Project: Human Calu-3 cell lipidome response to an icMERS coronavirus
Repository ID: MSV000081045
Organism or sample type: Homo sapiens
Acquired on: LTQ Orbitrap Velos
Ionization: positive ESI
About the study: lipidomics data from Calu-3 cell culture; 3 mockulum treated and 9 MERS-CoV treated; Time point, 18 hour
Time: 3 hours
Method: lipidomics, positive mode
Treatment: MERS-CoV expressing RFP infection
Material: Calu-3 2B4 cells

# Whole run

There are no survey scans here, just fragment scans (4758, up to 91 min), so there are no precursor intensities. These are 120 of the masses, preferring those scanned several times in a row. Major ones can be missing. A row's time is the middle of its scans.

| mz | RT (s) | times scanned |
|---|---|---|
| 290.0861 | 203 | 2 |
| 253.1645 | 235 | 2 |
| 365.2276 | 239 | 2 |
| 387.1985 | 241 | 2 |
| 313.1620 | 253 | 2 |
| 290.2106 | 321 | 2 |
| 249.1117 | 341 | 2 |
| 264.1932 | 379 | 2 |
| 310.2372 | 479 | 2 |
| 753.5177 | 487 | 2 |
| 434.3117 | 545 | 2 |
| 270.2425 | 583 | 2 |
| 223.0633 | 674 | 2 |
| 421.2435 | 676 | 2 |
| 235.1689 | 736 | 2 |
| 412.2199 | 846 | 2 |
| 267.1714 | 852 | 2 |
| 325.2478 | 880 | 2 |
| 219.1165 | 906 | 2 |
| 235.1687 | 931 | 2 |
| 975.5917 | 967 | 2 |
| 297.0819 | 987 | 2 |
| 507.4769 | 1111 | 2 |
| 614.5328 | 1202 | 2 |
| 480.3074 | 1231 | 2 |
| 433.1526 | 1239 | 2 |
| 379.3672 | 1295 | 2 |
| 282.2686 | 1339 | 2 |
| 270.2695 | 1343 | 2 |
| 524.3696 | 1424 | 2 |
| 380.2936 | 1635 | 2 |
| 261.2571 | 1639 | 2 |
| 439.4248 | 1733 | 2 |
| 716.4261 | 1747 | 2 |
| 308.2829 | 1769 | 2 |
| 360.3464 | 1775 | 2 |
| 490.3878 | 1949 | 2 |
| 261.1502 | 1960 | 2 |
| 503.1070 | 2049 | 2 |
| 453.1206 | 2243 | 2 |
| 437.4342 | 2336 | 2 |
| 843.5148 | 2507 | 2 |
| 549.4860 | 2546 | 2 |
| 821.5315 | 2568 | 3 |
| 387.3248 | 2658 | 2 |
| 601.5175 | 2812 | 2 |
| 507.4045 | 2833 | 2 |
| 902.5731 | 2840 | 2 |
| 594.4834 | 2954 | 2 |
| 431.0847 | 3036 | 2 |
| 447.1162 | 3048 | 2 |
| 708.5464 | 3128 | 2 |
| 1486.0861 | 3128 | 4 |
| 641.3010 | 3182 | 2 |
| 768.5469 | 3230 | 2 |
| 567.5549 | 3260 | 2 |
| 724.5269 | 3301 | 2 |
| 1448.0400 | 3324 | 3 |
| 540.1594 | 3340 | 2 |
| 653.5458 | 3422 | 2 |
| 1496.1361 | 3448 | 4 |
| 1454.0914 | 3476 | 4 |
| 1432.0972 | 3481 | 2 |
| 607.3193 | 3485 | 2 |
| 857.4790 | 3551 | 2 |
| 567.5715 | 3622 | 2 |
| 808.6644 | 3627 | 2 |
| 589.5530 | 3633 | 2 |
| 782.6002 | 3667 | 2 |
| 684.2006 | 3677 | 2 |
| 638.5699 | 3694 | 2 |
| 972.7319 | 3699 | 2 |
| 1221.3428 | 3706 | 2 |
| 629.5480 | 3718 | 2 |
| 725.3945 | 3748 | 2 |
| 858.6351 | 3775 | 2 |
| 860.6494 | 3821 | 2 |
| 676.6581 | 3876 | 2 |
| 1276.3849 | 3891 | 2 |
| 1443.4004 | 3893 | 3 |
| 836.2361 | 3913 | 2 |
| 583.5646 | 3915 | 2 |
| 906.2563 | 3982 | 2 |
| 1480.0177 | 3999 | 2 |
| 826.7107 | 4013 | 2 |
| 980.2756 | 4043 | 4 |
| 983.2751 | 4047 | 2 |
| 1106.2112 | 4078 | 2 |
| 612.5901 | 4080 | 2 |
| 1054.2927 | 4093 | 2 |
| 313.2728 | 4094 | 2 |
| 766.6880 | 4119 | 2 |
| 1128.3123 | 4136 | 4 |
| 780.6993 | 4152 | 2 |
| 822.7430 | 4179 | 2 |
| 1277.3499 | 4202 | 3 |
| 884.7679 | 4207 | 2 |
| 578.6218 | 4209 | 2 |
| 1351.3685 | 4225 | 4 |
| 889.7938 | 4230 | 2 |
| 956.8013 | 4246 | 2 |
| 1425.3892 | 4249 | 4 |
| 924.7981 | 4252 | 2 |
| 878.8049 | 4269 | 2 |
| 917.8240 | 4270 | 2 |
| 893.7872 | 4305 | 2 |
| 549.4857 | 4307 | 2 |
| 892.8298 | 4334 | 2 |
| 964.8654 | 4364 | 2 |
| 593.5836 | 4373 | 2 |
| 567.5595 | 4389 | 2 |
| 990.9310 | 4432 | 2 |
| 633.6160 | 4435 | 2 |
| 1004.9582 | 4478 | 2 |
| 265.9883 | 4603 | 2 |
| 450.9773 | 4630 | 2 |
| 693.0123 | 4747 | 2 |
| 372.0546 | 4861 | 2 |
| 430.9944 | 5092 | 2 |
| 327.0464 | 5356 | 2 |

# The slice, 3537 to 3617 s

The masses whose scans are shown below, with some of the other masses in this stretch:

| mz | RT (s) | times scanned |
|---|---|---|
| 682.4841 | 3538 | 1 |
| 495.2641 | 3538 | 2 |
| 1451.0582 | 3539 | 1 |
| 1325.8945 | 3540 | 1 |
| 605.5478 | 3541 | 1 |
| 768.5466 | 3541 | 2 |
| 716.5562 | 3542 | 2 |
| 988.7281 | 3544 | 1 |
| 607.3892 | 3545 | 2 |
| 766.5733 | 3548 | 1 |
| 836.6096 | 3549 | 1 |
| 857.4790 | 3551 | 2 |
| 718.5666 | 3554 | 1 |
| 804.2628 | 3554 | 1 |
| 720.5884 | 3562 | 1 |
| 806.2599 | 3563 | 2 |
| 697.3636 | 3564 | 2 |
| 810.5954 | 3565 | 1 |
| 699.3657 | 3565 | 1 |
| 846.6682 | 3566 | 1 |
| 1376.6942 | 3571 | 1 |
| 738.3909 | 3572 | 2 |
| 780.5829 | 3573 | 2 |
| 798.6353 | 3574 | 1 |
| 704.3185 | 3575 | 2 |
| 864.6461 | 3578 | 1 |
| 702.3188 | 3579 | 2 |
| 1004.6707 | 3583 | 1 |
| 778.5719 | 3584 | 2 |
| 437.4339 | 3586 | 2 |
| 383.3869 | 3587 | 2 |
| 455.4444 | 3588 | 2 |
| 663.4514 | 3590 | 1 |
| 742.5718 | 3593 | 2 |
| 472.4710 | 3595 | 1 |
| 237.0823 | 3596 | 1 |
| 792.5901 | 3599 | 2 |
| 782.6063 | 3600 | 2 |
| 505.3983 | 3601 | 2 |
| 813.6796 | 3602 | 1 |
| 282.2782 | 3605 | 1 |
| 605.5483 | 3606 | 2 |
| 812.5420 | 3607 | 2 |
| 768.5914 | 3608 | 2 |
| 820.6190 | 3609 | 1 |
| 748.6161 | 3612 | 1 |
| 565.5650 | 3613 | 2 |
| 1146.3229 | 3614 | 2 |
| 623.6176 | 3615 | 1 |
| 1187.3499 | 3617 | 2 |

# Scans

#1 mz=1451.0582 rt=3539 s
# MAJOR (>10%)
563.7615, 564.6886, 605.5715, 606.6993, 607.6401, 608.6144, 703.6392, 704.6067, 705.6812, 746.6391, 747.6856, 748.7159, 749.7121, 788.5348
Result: Tentative composition C79H154NO17P2+. A better scan would help confirm this. Much of the strong signal is not assigned to this ion.

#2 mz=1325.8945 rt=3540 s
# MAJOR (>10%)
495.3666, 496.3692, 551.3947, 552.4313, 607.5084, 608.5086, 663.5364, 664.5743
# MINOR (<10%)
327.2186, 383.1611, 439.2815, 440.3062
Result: Tentative composition C84H127O8P2+. Another ion of the same compound would help confirm this. Much of the strong signal is not assigned to this ion.

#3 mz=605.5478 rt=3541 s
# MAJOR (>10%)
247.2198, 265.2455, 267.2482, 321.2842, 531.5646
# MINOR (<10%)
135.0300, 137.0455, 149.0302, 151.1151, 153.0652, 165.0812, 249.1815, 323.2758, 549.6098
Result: Composition C39H73O4+; not identified further. A better scan would help confirm this.

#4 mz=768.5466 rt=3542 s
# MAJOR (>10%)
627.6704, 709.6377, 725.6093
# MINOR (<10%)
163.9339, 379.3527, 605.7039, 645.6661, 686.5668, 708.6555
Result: Composition C41H80NNaO8P+; not identified further. A better scan would help confirm this. Much of the strong signal is not assigned to this ion.

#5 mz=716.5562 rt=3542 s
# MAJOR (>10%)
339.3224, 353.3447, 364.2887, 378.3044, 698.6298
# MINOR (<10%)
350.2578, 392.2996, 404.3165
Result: Composition C40H79NO7P+; not identified further. Class: Glycerophospholipids. A better scan would help confirm this.

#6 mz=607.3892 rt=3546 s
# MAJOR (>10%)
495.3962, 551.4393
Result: Tentative composition C38H56O4P+. A better scan would help confirm this. Much of the strong signal is not assigned to this ion.

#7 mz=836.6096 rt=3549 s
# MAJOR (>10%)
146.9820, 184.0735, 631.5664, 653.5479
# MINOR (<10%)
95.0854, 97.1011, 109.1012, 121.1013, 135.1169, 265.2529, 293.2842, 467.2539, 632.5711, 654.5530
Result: C46H88NNaO8P+; most likely C46H88NO8P as [M+Na]+. No structure assigned. Class: Glycerophospholipids. A better scan would help confirm this.
Annotated peaks: 467.2539: C23H41NaO6P+ | 146.9820: C2H5NaO4P+ | 95.0854: C7H11+

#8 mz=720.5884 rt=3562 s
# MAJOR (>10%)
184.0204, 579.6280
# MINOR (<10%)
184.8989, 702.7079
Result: Tentative composition C40H83NO7P+. A better scan would help confirm this. Much of the strong signal is not assigned to this ion.

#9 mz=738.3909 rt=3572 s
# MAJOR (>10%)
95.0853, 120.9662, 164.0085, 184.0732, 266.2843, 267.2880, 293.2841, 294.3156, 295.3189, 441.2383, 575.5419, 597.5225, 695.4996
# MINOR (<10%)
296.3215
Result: Small ions: 95.0853 C7H11+.

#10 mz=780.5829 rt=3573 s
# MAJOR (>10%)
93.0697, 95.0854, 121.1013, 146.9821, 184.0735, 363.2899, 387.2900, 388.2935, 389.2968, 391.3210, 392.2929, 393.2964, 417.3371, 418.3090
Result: Small ions: 121.1013 C9H13+, 95.0854 C7H11+, 93.0697 C7H9+.

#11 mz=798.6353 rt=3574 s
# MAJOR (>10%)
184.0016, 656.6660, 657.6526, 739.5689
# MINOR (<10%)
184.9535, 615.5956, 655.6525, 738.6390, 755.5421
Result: Tentative composition C46H89NO7P+. A better scan would help confirm this.
Annotated peaks: 657.6526: C45H85O2+ | 184.0016: C3H7NO6P+

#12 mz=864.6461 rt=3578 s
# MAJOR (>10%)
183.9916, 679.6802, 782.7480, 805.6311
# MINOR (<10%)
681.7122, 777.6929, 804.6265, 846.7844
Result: Tentative composition C50H91NO8P+.
Annotated peaks: 804.6265: C48H87NO6P+ | 183.9916: C7H5O4P+•

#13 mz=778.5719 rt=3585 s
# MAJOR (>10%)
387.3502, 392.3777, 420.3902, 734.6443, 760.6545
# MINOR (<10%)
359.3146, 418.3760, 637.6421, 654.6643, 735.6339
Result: Tentative composition C45H81NO7P+. Much of the strong signal is not assigned to this ion.

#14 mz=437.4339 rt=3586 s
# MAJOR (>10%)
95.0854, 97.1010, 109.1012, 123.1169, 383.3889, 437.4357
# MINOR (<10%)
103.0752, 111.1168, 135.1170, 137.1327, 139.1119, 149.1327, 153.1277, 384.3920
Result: Candidate ion formulas, none certain: C29H57O2+ 0.88. If C29H57O2+: fragments: 383.3889 C25H51O2+, 153.1277 C10H17O+, 149.1327 C11H17+, 139.1119 C9H15O+, 137.1327 C10H17+, 135.1170 C10H15+, 123.1169 C9H15+, 111.1168 C8H15+, 109.1012 C8H13+, 103.0752 C5H11O2+, 97.1010 C7H13+, 95.0854 C7H11+.

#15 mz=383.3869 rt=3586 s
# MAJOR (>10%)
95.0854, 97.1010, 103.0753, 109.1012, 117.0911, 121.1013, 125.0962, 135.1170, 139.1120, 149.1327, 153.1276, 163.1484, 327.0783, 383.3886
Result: C25H51O2+; most likely C25H50O2 as [M+H]+. No structure assigned. Class: Fatty Acyls.
Annotated peaks: 383.3886: C25H51O2+ (precursor) | 163.1484: C12H19+ | 153.1276: C10H17O+ | 149.1327: C11H17+ | 139.1120: C9H15O+ | 135.1170: C10H15+ | 125.0962: C8H13O+ | 121.1013: C9H13+ | 117.0911: C6H13O2+ | 109.1012: C8H13+ | 103.0753: C5H11O2+ | 97.1010: C7H13+ | 95.0854: C7H11+
Chance of each structure for C25H50O2 [M+H]+: Methyl tetracosanoate, CCCCCCCCCCCCCCCCCCCCCCCC(=O)OC: 0.38 | none of these: 0.62

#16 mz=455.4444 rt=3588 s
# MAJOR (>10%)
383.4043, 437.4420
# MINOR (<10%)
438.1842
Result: Tentative composition C29H59O3+. A better scan would help confirm this. Much of the strong signal is not assigned to this ion.

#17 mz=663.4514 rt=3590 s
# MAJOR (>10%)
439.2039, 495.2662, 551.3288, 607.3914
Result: [M+H]+ of C42H63O4P; probably Tris(2,4-di-tert-butylphenyl)phosphate, CC(C)(C)c1ccc(OP(=O)(Oc2ccc(C(C)(C)C)cc2C(C)(C)C)Oc2ccc(C(C)(C)C)cc2C(C)(C)C)c(C(C)(C)C)c1 or a near isomer. Class: Organic phosphoric acids and derivatives.
Annotated peaks: 607.3914: C38H56O4P+ | 551.3288: C34H48O4P+ | 495.2662: C30H40O4P+ | 439.2039: C26H32O4P+
Chance of each structure for C42H63O4P [M+H]+: Tris(2,4-di-tert-butylphenyl)phosphate, CC(C)(C)c1ccc(OP(=O)(Oc2ccc(C(C)(C)C)cc2C(C)(C)C)Oc2ccc(C(C)(C)C)cc2C(C)(C)C)c(C(C)(C)C)c1: 0.40 | tris(3,5-ditert-butylphenyl) phosphate, CC(C)(C)c1cc(OP(=O)(Oc2cc(C(C)(C)C)cc(C(C)(C)C)c2)Oc2cc(C(C)(C)C)cc(C(C)(C)C)c2)cc(C(C)(C)C)c1: 0.04 | none of these: 0.56

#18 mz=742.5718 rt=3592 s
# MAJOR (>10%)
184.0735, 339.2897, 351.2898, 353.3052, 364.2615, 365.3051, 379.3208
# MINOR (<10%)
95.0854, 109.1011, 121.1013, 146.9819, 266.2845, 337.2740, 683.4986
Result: C42H81NO7P+; most likely C42H80NO7P as [M+H]+. No structure assigned. Class: Glycerophospholipids.
Annotated peaks: 379.3208: C24H43O3+ | 365.3051: C23H41O3+ | 364.2615: C18H39NO4P+ | 353.3052: C22H41O3+ | 351.2898: C22H39O3+ | 339.2897: C21H39O3+ | 337.2740: C21H37O3+ | 266.2845: C18H36N+ | 184.0735: C5H15NO4P+ | 121.1013: C9H13+ | 109.1011: C8H13+ | 95.0854: C7H11+

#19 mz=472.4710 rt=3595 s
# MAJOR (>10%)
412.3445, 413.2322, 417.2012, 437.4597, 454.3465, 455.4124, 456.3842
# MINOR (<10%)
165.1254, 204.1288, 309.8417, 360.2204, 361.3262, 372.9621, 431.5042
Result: Tentative composition C29H62NO3+. A better scan would help confirm this. Much of the strong signal is not assigned to this ion.

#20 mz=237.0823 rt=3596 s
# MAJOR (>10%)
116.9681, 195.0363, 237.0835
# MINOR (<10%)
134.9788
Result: Reads as inorganic or metal-containing ion.

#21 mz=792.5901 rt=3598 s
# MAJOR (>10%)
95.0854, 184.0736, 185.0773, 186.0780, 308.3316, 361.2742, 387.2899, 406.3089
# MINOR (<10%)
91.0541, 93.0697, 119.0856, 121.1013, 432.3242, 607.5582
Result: Tentative composition C46H83NO7P+. Class: Glycerophospholipids.
Annotated peaks: 432.3242: C23H47NO4P+ | 406.3089: C21H45NO4P+ | 387.2899: C25H39O3+ | 361.2742: C23H37O3+ | 308.3316: C21H42N+ | 184.0736: C5H15NO4P+ | 121.1013: C9H13+ | 119.0856: C9H11+ | 95.0854: C7H11+ | 93.0697: C7H9+ | 91.0541: C7H7+

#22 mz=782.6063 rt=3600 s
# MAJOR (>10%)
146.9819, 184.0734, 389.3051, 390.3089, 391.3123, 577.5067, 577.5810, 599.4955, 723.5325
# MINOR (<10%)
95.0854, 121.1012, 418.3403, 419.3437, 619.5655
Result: Tentative composition C45H85NO7P+. A better scan would help confirm this.
Annotated peaks: 723.5325: C42H76O7P+ | 619.5655: C40H75O4+ | 389.3051: C25H41O3+ | 184.0734: C5H15NO4P+ | 121.1012: C9H13+ | 95.0854: C7H11+

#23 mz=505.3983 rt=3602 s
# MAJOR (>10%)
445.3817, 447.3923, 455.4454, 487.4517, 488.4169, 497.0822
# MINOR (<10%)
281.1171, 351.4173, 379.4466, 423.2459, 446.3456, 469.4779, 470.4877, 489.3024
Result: Tentative composition C30H53N2O4+. A better scan would help confirm this.

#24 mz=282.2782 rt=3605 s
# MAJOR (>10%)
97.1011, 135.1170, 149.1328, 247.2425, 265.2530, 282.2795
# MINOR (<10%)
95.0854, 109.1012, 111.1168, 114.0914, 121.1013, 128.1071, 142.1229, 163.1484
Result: Tentatively the lipid FA 18:1 amide (C18H35NO, [M+H]+).
Annotated peaks: 282.2795: C18H36NO+ (precursor) | 265.2530: C18H33O+ | 247.2425: C18H31+ | 149.1328: C11H17+ | 142.1229: C8H16NO+ | 135.1170: C10H15+ | 128.1071: C7H14NO+ | 121.1013: C9H13+ | 114.0914: C6H12NO+ | 111.1168: C8H15+ | 109.1012: C8H13+ | 97.1011: C7H13+ | 95.0854: C7H11+

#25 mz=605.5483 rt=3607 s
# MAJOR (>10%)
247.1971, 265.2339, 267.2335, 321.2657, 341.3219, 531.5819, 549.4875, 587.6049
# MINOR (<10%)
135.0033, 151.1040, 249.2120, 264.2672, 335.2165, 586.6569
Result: Composition C39H73O4+; not identified further. A better scan would help confirm this.

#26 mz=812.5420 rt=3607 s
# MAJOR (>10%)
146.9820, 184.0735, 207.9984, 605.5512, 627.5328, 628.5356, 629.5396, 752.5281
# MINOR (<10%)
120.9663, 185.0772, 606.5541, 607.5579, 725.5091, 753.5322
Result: Probably PS 38:4, C44H78NO10P, as [M+H]+.
Annotated peaks: 629.5396: C40H71NO4+• | 627.5328: C41H71O4+ | 605.5512: C39H73O4+ | 184.0735: C5H15NO4P+

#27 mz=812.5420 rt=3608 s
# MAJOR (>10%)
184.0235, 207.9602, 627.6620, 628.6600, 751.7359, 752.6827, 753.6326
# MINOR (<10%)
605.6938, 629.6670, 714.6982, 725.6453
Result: Tentative composition C44H79NO10P+. A better scan would help confirm this. Much of the strong signal is not assigned to this ion.

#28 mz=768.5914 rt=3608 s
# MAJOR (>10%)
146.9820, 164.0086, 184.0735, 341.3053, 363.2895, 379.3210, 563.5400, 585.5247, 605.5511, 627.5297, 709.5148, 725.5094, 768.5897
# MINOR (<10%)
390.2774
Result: Tentatively the lipid PC 36:2 (C44H84NO8P, [M+H-H2O]+). A better scan would help confirm this.
Annotated peaks: 768.5897: C44H83NO7P+ (precursor) | 709.5148: C41H74O7P+ | 605.5511: C39H73O4+ | 585.5247: C39H69O3+ | 563.5400: C37H71O3+ | 390.2774: C20H41NO4P+ | 379.3210: C24H43O3+ | 363.2895: C23H39O3+ | 341.3053: C21H41O3+ | 184.0735: C5H15NO4P+

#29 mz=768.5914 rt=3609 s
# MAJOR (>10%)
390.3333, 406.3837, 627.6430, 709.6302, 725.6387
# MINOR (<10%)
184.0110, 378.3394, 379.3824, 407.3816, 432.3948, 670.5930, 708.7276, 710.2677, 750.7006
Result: Tentative composition C44H83NO7P+. A better scan would help confirm this. Much of the strong signal is not assigned to this ion.

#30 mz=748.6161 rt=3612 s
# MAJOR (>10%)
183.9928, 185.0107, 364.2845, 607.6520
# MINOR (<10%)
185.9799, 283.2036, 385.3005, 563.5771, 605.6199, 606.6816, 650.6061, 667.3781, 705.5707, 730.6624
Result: Tentative composition C42H87NO7P+. A better scan would help confirm this.

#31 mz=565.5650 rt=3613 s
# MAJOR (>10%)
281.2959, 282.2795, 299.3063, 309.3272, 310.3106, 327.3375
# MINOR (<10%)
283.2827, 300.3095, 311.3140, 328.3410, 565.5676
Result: [M+H]+ of C36H72N2O2; probably N-[2-(hexadecanoylamino)ethyl]octadecanamide, CCCCCCCCCCCCCCCCCC(=O)NCCNC(=O)CCCCCCCCCCCCCCC or a near isomer. Class: Fatty Acyls.
Annotated peaks: 565.5676: C36H73N2O2+ (precursor) | 327.3375: C20H43N2O+ | 310.3106: C20H40NO+ | 309.3272: C20H41N2+ | 299.3063: C18H39N2O+ | 282.2795: C18H36NO+ | 281.2959: C18H37N2+

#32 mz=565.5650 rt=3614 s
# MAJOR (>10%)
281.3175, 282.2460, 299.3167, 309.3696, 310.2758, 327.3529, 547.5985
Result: Composition C36H73N2O2+; not identified further. A better scan would help confirm this. Much of the strong signal is not assigned to this ion.

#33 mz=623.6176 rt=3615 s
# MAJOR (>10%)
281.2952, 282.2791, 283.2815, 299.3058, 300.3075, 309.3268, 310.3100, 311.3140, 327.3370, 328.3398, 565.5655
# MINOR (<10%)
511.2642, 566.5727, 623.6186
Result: Tentative composition C38H79N4O2+. A better scan would help confirm this.
Annotated peaks: 623.6186: C38H79N4O2+ (precursor) | 565.5655: C36H73N2O2+ | 327.3370: C20H43N2O+ | 310.3100: C20H40NO+ | 309.3268: C20H41N2+ | 299.3058: C18H39N2O+ | 282.2791: C18H36NO+ | 281.2952: C18H37N2+
Chance of each structure for C38H78N4O2 [M+H]+: CCCCCCCCCCCCCCCC(=O)NCCNCCNCCNC(=O)CCCCCCCCCCCCCCC: 0.27 | none of these: 0.73

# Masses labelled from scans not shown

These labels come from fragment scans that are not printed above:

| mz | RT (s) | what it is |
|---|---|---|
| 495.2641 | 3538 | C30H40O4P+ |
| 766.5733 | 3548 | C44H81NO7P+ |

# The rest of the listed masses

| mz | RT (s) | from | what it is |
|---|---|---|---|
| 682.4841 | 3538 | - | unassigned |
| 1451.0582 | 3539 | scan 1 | tentatively C79H154NO17P2+ (the spectrum may be mixed) |
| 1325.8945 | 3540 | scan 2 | tentatively C84H127O8P2+ (the spectrum may be mixed) |
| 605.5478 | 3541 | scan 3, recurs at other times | probably C39H73O4+ (perhaps background, or a peak's tail) |
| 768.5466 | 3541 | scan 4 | probably C41H80NNaO8P+ (the spectrum may be mixed) |
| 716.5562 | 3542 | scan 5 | probably C40H79NO7P+ |
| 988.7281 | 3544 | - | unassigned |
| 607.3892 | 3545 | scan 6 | tentatively C38H56O4P+ (the spectrum may be mixed) |
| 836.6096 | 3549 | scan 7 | probably C46H88NO8P [M+Na]+ |
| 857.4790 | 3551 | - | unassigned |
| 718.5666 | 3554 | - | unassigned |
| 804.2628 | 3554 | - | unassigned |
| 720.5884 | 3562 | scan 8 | tentatively C40H83NO7P+ (the spectrum may be mixed) |
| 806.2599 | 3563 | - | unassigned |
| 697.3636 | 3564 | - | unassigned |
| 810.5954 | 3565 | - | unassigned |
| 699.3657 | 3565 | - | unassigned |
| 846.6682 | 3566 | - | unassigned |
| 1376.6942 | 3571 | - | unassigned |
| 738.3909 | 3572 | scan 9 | unassigned |
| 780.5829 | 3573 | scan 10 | unassigned |
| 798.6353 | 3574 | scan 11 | tentatively C46H89NO7P+ |
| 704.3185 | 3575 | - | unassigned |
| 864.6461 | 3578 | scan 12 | tentatively C50H91NO8P+ |
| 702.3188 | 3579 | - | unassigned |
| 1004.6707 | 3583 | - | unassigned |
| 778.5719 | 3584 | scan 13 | tentatively C45H81NO7P+ (the spectrum may be mixed) |
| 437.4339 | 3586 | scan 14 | unassigned |
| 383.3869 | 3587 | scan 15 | probably C25H50O2 [M+H]+ |
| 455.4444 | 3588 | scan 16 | tentatively C29H59O3+ (the spectrum may be mixed) |
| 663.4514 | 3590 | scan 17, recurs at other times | likely Tris(2,4-di-tert-butylphenyl)phosphate or an isomer, C42H63O4P [M+H]+, usually a lab contaminant (perhaps background, or a peak's tail) |
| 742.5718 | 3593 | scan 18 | probably C42H80NO7P [M+H]+ |
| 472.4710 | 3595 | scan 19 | tentatively C29H62NO3+ (the spectrum may be mixed) |
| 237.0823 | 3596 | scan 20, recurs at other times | probably an inorganic or metal-containing ion (perhaps background, or a peak's tail) |
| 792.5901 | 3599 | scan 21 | tentatively C46H83NO7P+ |
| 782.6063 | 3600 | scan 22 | tentatively C45H85NO7P+ |
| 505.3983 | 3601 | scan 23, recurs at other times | tentatively C30H53N2O4+ (perhaps background, or a peak's tail) |
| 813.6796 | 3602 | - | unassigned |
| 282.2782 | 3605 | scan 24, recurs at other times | tentatively FA 18:1 amide, C18H35NO [M+H]+, usually a lab contaminant (perhaps background, or a peak's tail) |
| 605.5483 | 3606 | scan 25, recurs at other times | probably C39H73O4+ (perhaps background, or a peak's tail) |
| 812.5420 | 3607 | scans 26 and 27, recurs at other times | likely PS 38:4, C44H78NO10P [M+H]+ (perhaps background, or a peak's tail) |
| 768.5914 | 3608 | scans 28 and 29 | tentatively PC 36:2, C44H84NO8P [M+H-H2O]+ |
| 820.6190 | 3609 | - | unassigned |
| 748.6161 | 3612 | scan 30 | tentatively C42H87NO7P+ |
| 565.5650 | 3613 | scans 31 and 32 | likely N-[2-(hexadecanoylamino)ethyl]octadecanamide or an isomer, C36H72N2O2 [M+H]+, usually a lab contaminant |
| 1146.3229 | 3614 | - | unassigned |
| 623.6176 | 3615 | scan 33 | tentatively C38H79N4O2+ |
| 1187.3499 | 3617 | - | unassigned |